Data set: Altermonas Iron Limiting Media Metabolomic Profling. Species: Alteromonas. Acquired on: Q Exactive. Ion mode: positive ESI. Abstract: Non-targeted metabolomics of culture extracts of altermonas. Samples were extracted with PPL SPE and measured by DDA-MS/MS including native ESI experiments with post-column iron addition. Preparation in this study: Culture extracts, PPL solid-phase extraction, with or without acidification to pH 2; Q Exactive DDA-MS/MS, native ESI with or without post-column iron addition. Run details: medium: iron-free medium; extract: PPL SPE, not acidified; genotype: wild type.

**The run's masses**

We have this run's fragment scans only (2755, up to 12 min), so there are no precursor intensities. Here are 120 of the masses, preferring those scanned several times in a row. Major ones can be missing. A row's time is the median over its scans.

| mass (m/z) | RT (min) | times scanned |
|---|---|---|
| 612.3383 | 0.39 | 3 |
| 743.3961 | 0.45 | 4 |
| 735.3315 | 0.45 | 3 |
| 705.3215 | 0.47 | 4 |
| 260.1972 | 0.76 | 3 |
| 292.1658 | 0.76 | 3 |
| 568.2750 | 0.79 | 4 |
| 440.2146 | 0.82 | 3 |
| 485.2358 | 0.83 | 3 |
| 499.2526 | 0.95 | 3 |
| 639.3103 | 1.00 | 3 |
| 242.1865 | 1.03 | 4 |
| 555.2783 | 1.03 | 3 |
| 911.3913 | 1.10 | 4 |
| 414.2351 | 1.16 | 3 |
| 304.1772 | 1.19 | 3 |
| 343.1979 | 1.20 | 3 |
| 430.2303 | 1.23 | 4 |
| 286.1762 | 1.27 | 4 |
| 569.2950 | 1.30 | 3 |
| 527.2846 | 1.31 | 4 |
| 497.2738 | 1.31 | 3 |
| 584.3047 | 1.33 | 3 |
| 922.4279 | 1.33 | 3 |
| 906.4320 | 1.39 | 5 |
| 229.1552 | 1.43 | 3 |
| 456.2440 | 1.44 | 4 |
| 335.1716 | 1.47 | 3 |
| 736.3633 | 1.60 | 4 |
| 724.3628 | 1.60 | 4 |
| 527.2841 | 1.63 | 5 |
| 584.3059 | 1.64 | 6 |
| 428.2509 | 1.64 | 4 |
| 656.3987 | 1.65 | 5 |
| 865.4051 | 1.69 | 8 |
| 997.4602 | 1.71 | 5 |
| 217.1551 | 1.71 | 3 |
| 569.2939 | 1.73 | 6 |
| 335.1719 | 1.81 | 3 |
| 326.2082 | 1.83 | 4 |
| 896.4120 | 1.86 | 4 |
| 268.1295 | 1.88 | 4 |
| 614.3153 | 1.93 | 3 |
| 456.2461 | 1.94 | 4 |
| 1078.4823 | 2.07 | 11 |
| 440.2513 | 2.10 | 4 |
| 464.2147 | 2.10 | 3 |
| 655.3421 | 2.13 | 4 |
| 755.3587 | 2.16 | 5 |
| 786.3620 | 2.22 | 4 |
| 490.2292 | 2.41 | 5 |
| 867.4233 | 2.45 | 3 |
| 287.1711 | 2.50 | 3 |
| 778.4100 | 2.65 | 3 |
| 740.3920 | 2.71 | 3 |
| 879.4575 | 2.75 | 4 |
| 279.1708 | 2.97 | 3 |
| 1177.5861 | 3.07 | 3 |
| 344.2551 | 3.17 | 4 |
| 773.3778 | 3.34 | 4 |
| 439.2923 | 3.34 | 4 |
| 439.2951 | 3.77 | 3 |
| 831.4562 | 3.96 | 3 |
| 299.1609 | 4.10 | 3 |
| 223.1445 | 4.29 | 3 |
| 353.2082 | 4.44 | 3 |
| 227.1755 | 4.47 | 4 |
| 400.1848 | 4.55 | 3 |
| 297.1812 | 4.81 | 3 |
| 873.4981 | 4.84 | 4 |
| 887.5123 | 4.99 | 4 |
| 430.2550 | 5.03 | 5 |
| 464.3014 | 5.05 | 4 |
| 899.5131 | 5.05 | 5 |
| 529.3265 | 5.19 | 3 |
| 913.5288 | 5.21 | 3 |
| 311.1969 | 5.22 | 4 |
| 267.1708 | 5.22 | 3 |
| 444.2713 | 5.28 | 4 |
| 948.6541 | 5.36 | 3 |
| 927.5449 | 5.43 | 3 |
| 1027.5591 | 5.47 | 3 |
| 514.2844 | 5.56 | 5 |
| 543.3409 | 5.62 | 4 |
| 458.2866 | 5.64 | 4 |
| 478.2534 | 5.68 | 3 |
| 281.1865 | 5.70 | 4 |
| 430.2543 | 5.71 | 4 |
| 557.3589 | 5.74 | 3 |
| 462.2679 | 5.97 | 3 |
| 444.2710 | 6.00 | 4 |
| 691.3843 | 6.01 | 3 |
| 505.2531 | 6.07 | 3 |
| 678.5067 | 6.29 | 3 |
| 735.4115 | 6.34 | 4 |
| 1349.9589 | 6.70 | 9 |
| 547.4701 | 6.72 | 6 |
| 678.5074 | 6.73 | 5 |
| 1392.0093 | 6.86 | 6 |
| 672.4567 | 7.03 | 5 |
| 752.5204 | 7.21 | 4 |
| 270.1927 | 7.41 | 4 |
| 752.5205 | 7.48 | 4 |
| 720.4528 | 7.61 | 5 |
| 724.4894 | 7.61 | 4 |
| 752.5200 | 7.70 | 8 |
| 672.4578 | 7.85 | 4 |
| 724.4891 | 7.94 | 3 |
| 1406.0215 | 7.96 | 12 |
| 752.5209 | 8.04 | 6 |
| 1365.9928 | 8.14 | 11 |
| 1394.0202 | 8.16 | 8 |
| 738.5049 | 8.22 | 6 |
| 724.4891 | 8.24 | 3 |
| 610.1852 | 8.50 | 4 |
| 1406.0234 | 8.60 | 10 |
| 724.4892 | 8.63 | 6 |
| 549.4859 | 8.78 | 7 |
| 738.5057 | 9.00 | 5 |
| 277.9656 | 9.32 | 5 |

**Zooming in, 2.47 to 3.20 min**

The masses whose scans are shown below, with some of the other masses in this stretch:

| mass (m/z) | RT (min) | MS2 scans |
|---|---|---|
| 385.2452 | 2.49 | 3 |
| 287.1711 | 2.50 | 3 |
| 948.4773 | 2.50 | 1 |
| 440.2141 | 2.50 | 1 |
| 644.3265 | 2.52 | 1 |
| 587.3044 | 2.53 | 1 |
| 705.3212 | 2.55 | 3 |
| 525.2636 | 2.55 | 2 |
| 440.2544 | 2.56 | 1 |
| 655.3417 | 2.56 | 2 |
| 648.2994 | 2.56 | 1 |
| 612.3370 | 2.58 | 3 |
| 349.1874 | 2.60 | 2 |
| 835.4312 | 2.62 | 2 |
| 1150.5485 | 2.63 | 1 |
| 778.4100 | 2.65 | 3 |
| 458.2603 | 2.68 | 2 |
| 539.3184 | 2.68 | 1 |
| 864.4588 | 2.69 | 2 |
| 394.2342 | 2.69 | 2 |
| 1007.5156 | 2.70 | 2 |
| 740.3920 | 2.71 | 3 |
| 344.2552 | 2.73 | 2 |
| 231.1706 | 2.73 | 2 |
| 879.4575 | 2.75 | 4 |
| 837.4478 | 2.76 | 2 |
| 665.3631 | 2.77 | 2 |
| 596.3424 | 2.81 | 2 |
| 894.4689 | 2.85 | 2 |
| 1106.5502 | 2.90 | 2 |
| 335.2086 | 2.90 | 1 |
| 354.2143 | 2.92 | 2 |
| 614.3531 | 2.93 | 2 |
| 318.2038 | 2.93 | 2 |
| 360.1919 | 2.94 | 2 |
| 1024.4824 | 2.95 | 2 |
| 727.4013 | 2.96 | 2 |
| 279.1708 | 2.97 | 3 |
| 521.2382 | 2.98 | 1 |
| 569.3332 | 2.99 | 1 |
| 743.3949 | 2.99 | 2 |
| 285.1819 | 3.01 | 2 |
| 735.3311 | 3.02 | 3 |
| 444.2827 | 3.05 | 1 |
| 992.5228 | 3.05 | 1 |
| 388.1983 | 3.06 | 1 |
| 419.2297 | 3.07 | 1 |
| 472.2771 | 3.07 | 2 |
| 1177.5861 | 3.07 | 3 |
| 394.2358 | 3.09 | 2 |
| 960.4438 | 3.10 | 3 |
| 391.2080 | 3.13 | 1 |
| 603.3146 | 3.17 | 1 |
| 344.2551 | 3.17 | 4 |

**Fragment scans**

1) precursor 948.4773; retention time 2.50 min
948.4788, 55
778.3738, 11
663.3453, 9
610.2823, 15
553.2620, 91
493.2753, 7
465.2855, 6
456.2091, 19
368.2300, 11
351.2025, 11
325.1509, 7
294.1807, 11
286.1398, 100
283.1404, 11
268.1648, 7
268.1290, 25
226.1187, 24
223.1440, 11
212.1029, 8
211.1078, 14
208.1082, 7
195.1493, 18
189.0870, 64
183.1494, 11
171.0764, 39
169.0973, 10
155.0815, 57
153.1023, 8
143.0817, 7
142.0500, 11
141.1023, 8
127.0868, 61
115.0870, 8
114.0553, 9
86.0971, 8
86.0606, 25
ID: By mass alone: 171.0764 C7H11N2O3+, 169.0973 C8H13N2O2+, 155.0815 C7H11N2O2+, 153.1023 C8H13N2O+, 143.0817 C6H11N2O2+, 142.0500 C6H8NO3+, 141.1023 C7H13N2O+, 127.0868 C6H11N2O+, 115.0870 C5H11N2O+, 114.0553 C5H8NO2+, 86.0971 C5H12N+, 86.0606 C4H8NO+. Formula: undetermined. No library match.

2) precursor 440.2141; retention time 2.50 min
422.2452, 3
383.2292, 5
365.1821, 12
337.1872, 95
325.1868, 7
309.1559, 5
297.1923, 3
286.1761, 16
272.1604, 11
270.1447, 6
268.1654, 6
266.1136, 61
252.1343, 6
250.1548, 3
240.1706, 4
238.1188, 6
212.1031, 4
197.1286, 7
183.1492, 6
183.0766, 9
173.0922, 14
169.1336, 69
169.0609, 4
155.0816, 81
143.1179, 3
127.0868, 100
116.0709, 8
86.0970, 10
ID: Likely formula C19H29N5O7 ([M+H]+, ion C19H30N5O7+).
Chance of each structure for C19H29N5O7 [M+H]+:
0.22 CC(C)C(NC(=O)C1CCCN1C(=O)CNC(=O)C1CCC(=O)N1)C(=O)NCC(=O)O (in silico)
0.78 something else
Peak formulas, by exact mass:
86.0970 C5H12N+
116.0709 C5H10NO2+
127.0868 C6H11N2O+
155.0816 C7H11N2O2+
169.1336 C9H17N2O+
173.0922 C7H13N2O3+
183.0766 C8H11N2O3+
183.1492 C10H19N2O+
197.1286 C10H17N2O2+
238.1188 C11H16N3O3+
240.1706 C12H22N3O2+
252.1343 C12H18N3O3+
266.1136 C12H16N3O4+
268.1654 C13H22N3O3+
270.1447 C12H20N3O4+
272.1604 C12H22N3O4+
286.1761 C13H24N3O4+
309.1559 C14H21N4O4+
325.1868 C15H25N4O4+
337.1872 C16H25N4O4+
365.1821 C17H25N4O5+

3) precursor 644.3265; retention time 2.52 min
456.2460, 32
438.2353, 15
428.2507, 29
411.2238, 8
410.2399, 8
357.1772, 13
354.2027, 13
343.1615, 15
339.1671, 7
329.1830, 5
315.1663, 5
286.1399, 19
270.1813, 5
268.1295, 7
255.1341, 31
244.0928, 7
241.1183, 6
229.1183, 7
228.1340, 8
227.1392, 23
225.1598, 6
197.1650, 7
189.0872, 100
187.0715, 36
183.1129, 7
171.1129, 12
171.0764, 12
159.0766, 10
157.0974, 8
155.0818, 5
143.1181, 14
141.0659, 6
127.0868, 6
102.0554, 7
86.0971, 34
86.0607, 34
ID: Likely formula C27H45N7O11 ([M+H]+, ion C27H46N7O11+).
Peak formulas, by exact mass:
86.0607 C4H8NO+
86.0971 C5H12N+
102.0554 C4H8NO2+
127.0868 C6H11N2O+
141.0659 C6H9N2O2+
143.1181 C7H15N2O+
155.0818 C7H11N2O2+
157.0974 C7H13N2O2+
159.0766 C6H11N2O3+
171.0764 C7H11N2O3+
171.1129 C8H15N2O2+
183.1129 C9H15N2O2+
187.0715 C7H11N2O4+
189.0872 C7H13N2O4+
197.1650 C11H21N2O+
225.1598 C12H21N2O2+
227.1392 C11H19N2O3+
228.1340 C10H18N3O3+
229.1183 C10H17N2O4+
241.1183 C11H17N2O4+
244.0928 C9H14N3O5+
255.1341 C12H19N2O4+
268.1295 C12H18N3O4+
270.1813 C13H24N3O3+
286.1399 C12H20N3O5+
329.1830 C14H25N4O5+
339.1671 C15H23N4O5+
354.2027 C17H28N3O5+

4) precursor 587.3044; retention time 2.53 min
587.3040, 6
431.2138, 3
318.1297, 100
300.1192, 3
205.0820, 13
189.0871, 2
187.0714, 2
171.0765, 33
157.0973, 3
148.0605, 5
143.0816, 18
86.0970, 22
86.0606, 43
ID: Likely formula C25H42N6O10 ([M+H]+, ion C25H43N6O10+). Likely class: Carboxylic acids and derivatives.
Peak formulas, by exact mass:
86.0606 C4H8NO+
86.0970 C5H12N+
143.0816 C6H11N2O2+
148.0605 C5H10NO4+
171.0765 C7H11N2O3+
205.0820 C7H13N2O5+
318.1297 C12H20N3O7+
587.3040 C25H43N6O10+ precursor

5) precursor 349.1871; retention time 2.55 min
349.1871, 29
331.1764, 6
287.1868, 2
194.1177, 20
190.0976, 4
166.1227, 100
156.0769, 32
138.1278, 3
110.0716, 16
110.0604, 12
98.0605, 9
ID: Composition C17H25N4O4+; not identified further. Likely class: Carboxylic acids and derivatives.
Peak formulas, by exact mass:
98.0605 C5H8NO+
110.0604 C6H8NO+
110.0716 C5H8N3+
156.0769 C6H10N3O2+
166.1227 C10H16NO+
190.0976 C10H12N3O+
194.1177 C11H16NO2+
331.1764 C17H23N4O3+
349.1871 C17H25N4O4+ precursor

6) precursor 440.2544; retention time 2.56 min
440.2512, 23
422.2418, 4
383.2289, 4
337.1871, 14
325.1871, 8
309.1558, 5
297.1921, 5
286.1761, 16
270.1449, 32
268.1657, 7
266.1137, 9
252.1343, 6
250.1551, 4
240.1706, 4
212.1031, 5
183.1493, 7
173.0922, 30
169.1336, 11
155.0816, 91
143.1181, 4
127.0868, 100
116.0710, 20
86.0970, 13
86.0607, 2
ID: Level 4: C25H33N3O4 | [M+H]+.
Peak formulas, by exact mass:
86.0970 C5H12N+
116.0710 C5H10NO2+
127.0868 C6H11N2O+
143.1181 C7H15N2O+
155.0816 C7H11N2O2+
169.1336 C9H17N2O+
173.0922 C7H13N2O3+
183.1493 C10H19N2O+
212.1031 C9H14N3O3+
240.1706 C12H22N3O2+
250.1551 C13H20N3O2+
252.1343 C12H18N3O3+
266.1137 C12H16N3O4+
268.1657 C13H22N3O3+
270.1449 C12H20N3O4+
286.1761 C13H24N3O4+
440.2512 C25H34N3O4+ precursor

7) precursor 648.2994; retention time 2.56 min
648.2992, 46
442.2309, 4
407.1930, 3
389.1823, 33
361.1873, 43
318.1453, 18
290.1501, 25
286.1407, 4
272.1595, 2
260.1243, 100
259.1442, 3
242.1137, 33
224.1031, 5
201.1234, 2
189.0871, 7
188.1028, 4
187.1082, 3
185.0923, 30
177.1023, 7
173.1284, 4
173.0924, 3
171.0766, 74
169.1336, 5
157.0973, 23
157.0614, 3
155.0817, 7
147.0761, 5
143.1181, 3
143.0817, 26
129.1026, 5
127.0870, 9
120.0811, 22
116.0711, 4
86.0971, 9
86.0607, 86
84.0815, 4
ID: Likely formula C29H41N7O10 ([M+H]+, ion C29H42N7O10+).
Peak formulas, by exact mass:
86.0607 C4H8NO+
86.0971 C5H12N+
120.0811 C8H10N+
127.0870 C6H11N2O+
129.1026 C6H13N2O+
143.0817 C6H11N2O2+
147.0761 C5H11N2O3+
155.0817 C7H11N2O2+
157.0973 C7H13N2O2+
169.1336 C9H17N2O+
171.0766 C7H11N2O3+
177.1023 C10H13N2O+
185.0923 C8H13N2O3+
189.0871 C7H13N2O4+
224.1031 C10H14N3O3+
242.1137 C10H16N3O4+
260.1243 C10H18N3O5+
290.1501 C15H20N3O3+
318.1453 C16H20N3O4+
442.2309 C19H32N5O7+
648.2992 C29H42N7O10+ precursor

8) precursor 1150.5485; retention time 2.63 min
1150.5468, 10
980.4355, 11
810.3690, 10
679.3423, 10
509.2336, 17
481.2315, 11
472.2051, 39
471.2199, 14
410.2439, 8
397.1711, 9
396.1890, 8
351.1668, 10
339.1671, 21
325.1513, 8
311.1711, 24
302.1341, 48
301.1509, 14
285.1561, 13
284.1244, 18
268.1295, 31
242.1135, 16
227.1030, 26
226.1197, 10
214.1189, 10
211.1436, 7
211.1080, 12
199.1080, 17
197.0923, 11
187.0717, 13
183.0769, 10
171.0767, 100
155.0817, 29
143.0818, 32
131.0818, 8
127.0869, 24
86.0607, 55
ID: By mass alone: 171.0767 C7H11N2O3+, 155.0817 C7H11N2O2+, 143.0818 C6H11N2O2+, 131.0818 C5H11N2O2+, 127.0869 C6H11N2O+, 86.0607 C4H8NO+. Formula: undetermined. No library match.

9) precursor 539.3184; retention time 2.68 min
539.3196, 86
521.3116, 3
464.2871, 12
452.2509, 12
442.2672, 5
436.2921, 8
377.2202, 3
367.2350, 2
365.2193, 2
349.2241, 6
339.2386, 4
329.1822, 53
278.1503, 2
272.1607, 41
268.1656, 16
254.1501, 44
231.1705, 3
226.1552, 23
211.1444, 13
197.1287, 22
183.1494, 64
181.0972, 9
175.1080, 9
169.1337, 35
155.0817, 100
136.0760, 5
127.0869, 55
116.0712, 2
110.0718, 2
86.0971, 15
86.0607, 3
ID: Likely formula C25H42N6O7 ([M+H]+, ion C25H43N6O7+). Likely class: Polypeptides.
Peak formulas, by exact mass:
86.0971 C5H12N+
127.0869 C6H11N2O+
136.0760 C8H10NO+
155.0817 C7H11N2O2+
169.1337 C9H17N2O+
175.1080 C7H15N2O3+
181.0972 C9H13N2O2+
183.1494 C10H19N2O+
197.1287 C10H17N2O2+
211.1444 C11H19N2O2+
226.1552 C11H20N3O2+
254.1501 C12H20N3O3+
268.1656 C13H22N3O3+
272.1607 C12H22N3O4+
329.1822 C14H25N4O5+
349.2241 C18H29N4O3+
436.2921 C22H38N5O4+
442.2672 C20H36N5O6+
452.2509 C21H34N5O6+
464.2871 C23H38N5O5+
539.3196 C25H43N6O7+ precursor

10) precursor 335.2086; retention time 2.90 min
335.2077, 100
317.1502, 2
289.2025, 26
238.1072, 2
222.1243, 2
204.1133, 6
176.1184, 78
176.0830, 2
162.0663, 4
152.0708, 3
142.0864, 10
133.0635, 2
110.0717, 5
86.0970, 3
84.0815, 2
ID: Composition C17H27N4O3+; not identified further. Possibly formed in the source.
Peak formulas, by exact mass:
110.0717 C5H8N3+
142.0864 C7H12NO2+
152.0708 C8H10NO2+
162.0663 C8H8N3O+
176.1184 C10H14N3+
204.1133 C11H14N3O+
289.2025 C16H25N4O+
335.2077 C17H27N4O3+ precursor

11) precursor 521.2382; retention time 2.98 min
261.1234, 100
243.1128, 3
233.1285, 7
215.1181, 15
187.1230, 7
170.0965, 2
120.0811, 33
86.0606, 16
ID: Composition C28H33N4O6+; not identified further. Likely class: Carboxylic acids and derivatives.
Peak formulas, by exact mass:
86.0606 C4H8NO+
120.0811 C8H10N+
187.1230 C12H15N2+
215.1181 C13H15N2O+
233.1285 C13H17N2O2+
261.1234 C14H17N2O3+

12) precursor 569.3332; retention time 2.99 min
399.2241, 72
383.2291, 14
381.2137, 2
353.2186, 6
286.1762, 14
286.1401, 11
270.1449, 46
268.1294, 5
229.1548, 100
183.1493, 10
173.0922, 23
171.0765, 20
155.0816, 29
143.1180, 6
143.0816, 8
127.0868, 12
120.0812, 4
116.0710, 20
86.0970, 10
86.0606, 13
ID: Likely formula C26H44N6O8 ([M+H]+, ion C26H45N6O8+).
Peak formulas, by exact mass:
86.0606 C4H8NO+
86.0970 C5H12N+
116.0710 C5H10NO2+
127.0868 C6H11N2O+
143.0816 C6H11N2O2+
143.1180 C7H15N2O+
155.0816 C7H11N2O2+
171.0765 C7H11N2O3+
173.0922 C7H13N2O3+
183.1493 C10H19N2O+
229.1548 C11H21N2O3+
268.1294 C12H18N3O4+
270.1449 C12H20N3O4+
286.1401 C12H20N3O5+
286.1762 C13H24N3O4+
383.2291 C18H31N4O5+
399.2241 C18H31N4O6+

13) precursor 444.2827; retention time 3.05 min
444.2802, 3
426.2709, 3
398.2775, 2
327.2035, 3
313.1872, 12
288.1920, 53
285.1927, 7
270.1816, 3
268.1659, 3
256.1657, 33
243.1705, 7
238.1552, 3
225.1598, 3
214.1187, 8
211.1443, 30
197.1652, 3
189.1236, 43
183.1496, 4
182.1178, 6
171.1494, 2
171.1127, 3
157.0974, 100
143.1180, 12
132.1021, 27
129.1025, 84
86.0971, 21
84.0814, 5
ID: Likely formula C20H37N5O6 ([M+H]+, ion C20H38N5O6+).
Peak formulas, by exact mass:
84.0814 C5H10N+
86.0971 C5H12N+
129.1025 C6H13N2O+
132.1021 C6H14NO2+
143.1180 C7H15N2O+
157.0974 C7H13N2O2+
182.1178 C10H16NO2+
183.1496 C10H19N2O+
189.1236 C8H17N2O3+
211.1443 C11H19N2O2+
214.1187 C9H16N3O3+
243.1705 C12H23N2O3+
256.1657 C12H22N3O3+
285.1927 C13H25N4O3+
288.1920 C13H26N3O4+
313.1872 C14H25N4O4+
444.2802 C20H38N5O6+ precursor

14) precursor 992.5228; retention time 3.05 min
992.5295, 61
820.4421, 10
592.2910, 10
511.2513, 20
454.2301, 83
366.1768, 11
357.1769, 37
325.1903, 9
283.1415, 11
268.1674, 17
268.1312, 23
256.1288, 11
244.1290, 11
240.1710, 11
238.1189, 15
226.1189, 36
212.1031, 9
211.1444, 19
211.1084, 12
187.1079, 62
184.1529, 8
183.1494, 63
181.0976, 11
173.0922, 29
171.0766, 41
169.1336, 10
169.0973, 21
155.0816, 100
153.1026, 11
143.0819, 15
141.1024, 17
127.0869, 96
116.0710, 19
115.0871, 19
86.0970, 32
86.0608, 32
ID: By mass alone: 173.0922 C7H13N2O3+, 171.0766 C7H11N2O3+, 169.1336 C9H17N2O+, 169.0973 C8H13N2O2+, 155.0816 C7H11N2O2+, 153.1026 C8H13N2O+, 143.0819 C6H11N2O2+, 141.1024 C7H13N2O+, 127.0869 C6H11N2O+, 116.0710 C5H10NO2+, 115.0871 C5H11N2O+, 86.0970 C5H12N+, 86.0608 C4H8NO+. Formula: undetermined. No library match.

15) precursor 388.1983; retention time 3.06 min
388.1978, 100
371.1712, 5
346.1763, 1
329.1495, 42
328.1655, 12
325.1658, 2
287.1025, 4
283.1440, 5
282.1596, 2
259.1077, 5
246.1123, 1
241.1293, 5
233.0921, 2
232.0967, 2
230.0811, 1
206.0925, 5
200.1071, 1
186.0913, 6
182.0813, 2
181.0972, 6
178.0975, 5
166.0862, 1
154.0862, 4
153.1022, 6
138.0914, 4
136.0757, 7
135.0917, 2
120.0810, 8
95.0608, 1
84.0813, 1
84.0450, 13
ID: Likely formula C19H25N5O4 ([M+H]+, ion C19H26N5O4+).
Peak formulas, by exact mass:
84.0450 C4H6NO+
120.0810 C8H10N+
136.0757 C8H10NO+
138.0914 C8H12NO+
153.1022 C8H13N2O+
154.0862 C8H12NO2+
178.0975 C9H12N3O+
181.0972 C9H13N2O2+
182.0813 C9H12NO3+
186.0913 C12H12NO+
206.0925 C10H12N3O2+
232.0967 C13H14NO3+
233.0921 C12H13N2O3+
241.1293 C10H17N4O3+
259.1077 C14H15N2O3+
282.1596 C17H20N3O+
283.1440 C17H19N2O2+
287.1025 C15H15N2O4+
328.1655 C18H22N3O3+
329.1495 C18H21N2O4+
371.1712 C19H23N4O4+
388.1978 C19H26N5O4+ precursor

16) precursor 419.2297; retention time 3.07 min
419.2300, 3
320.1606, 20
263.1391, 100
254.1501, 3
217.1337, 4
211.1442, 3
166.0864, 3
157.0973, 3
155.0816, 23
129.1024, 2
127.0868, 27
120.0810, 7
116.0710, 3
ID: Likely formula C21H30N4O5 ([M+H]+, ion C21H31N4O5+). Likely class: Polypeptides.
Chance of each structure for C21H30N4O5 [M+H]+:
0.22 CC(C)C(N)C(=O)NCC(=O)N1CCCC1C(=O)NC(Cc1ccccc1)C(=O)O (in silico)
0.78 something else
Peak formulas, by exact mass:
120.0810 C8H10N+
127.0868 C6H11N2O+
155.0816 C7H11N2O2+
263.1391 C14H19N2O3+
320.1606 C16H22N3O4+
419.2300 C21H31N4O5+ precursor

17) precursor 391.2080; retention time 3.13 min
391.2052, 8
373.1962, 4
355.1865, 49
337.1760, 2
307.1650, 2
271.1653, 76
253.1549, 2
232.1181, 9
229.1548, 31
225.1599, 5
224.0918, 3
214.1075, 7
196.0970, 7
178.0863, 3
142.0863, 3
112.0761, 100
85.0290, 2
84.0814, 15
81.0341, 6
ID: Likely formula C17H30N2O8 ([M+H]+, ion C17H31N2O8+). Likely class: Carboxylic acids and derivatives.
Peak formulas, by exact mass:
81.0341 C5H5O+
84.0814 C5H10N+
112.0761 C6H10NO+
196.0970 C10H14NO3+
214.1075 C10H16NO4+
225.1599 C12H21N2O2+
229.1548 C11H21N2O3+
232.1181 C10H18NO5+
271.1653 C13H23N2O4+
355.1865 C17H27N2O6+
373.1962 C17H29N2O7+
391.2052 C17H31N2O8+ precursor

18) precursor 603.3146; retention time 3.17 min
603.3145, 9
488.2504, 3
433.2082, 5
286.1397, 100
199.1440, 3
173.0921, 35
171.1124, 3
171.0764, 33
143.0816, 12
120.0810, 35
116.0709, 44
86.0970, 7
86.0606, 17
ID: Likely formula C29H42N6O8 ([M+H]+, ion C29H43N6O8+).
Peak formulas, by exact mass:
86.0606 C4H8NO+
86.0970 C5H12N+
116.0709 C5H10NO2+
120.0810 C8H10N+
143.0816 C6H11N2O2+
171.0764 C7H11N2O3+
173.0921 C7H13N2O3+
286.1397 C12H20N3O5+
433.2082 C21H29N4O6+
603.3145 C29H43N6O8+ precursor

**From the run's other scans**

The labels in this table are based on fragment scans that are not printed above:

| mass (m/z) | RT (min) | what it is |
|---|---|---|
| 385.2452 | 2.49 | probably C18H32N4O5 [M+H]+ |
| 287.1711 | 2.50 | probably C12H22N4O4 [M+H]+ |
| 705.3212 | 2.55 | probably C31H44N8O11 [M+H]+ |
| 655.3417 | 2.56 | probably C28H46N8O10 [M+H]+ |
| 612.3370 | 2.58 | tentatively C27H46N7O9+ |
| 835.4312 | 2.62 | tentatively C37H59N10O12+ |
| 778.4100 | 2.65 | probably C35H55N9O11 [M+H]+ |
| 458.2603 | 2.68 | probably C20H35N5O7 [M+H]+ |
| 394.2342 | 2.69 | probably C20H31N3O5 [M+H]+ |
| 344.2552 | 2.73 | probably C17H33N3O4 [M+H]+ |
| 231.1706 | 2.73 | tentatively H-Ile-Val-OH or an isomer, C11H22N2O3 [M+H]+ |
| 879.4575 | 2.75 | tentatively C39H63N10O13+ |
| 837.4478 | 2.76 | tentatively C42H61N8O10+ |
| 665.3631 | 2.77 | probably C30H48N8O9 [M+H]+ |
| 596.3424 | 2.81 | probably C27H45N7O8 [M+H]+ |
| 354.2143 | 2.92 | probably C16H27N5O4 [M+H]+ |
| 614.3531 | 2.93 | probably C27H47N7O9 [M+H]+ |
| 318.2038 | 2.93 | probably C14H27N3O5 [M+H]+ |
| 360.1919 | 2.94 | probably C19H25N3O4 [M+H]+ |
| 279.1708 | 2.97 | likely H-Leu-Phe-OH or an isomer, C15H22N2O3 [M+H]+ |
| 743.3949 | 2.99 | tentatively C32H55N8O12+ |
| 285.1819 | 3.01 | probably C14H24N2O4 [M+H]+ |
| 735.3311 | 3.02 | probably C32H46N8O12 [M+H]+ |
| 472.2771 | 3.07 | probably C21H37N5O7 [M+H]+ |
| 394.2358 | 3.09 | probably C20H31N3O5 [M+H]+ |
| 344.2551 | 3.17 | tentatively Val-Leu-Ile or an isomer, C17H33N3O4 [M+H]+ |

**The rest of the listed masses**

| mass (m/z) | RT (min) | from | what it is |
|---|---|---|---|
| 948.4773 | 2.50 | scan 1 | unlabelled |
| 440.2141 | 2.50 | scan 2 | probably C19H29N5O7 [M+H]+ |
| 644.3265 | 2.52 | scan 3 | probably C27H45N7O11 [M+H]+ |
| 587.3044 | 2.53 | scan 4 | probably C25H42N6O10 [M+H]+ |
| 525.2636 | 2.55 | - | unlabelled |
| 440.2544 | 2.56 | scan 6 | probably C25H33N3O4 [M+H]+ |
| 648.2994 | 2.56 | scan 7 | probably C29H41N7O10 [M+H]+ |
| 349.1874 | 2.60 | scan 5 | C17H25N4O4+ |
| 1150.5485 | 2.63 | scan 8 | unlabelled |
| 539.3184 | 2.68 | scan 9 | probably C25H42N6O7 [M+H]+ |
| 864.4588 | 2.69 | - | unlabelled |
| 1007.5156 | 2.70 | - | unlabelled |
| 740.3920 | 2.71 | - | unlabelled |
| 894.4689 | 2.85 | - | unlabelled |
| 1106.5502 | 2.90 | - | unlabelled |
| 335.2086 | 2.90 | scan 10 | probably C17H27N4O3+ |
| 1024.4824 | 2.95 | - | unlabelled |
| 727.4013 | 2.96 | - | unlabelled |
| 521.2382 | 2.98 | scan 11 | C28H33N4O6+ |
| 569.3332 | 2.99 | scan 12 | probably C26H44N6O8 [M+H]+ |
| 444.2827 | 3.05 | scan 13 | probably C20H37N5O6 [M+H]+ |
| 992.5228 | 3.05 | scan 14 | unlabelled |
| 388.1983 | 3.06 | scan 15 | probably C19H25N5O4 [M+H]+ |
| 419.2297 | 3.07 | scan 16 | probably C21H30N4O5 [M+H]+ |
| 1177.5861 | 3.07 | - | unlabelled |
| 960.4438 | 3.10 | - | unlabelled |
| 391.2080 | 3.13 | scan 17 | probably C17H30N2O8 [M+H]+ |
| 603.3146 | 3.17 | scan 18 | probably C29H42N6O8 [M+H]+ |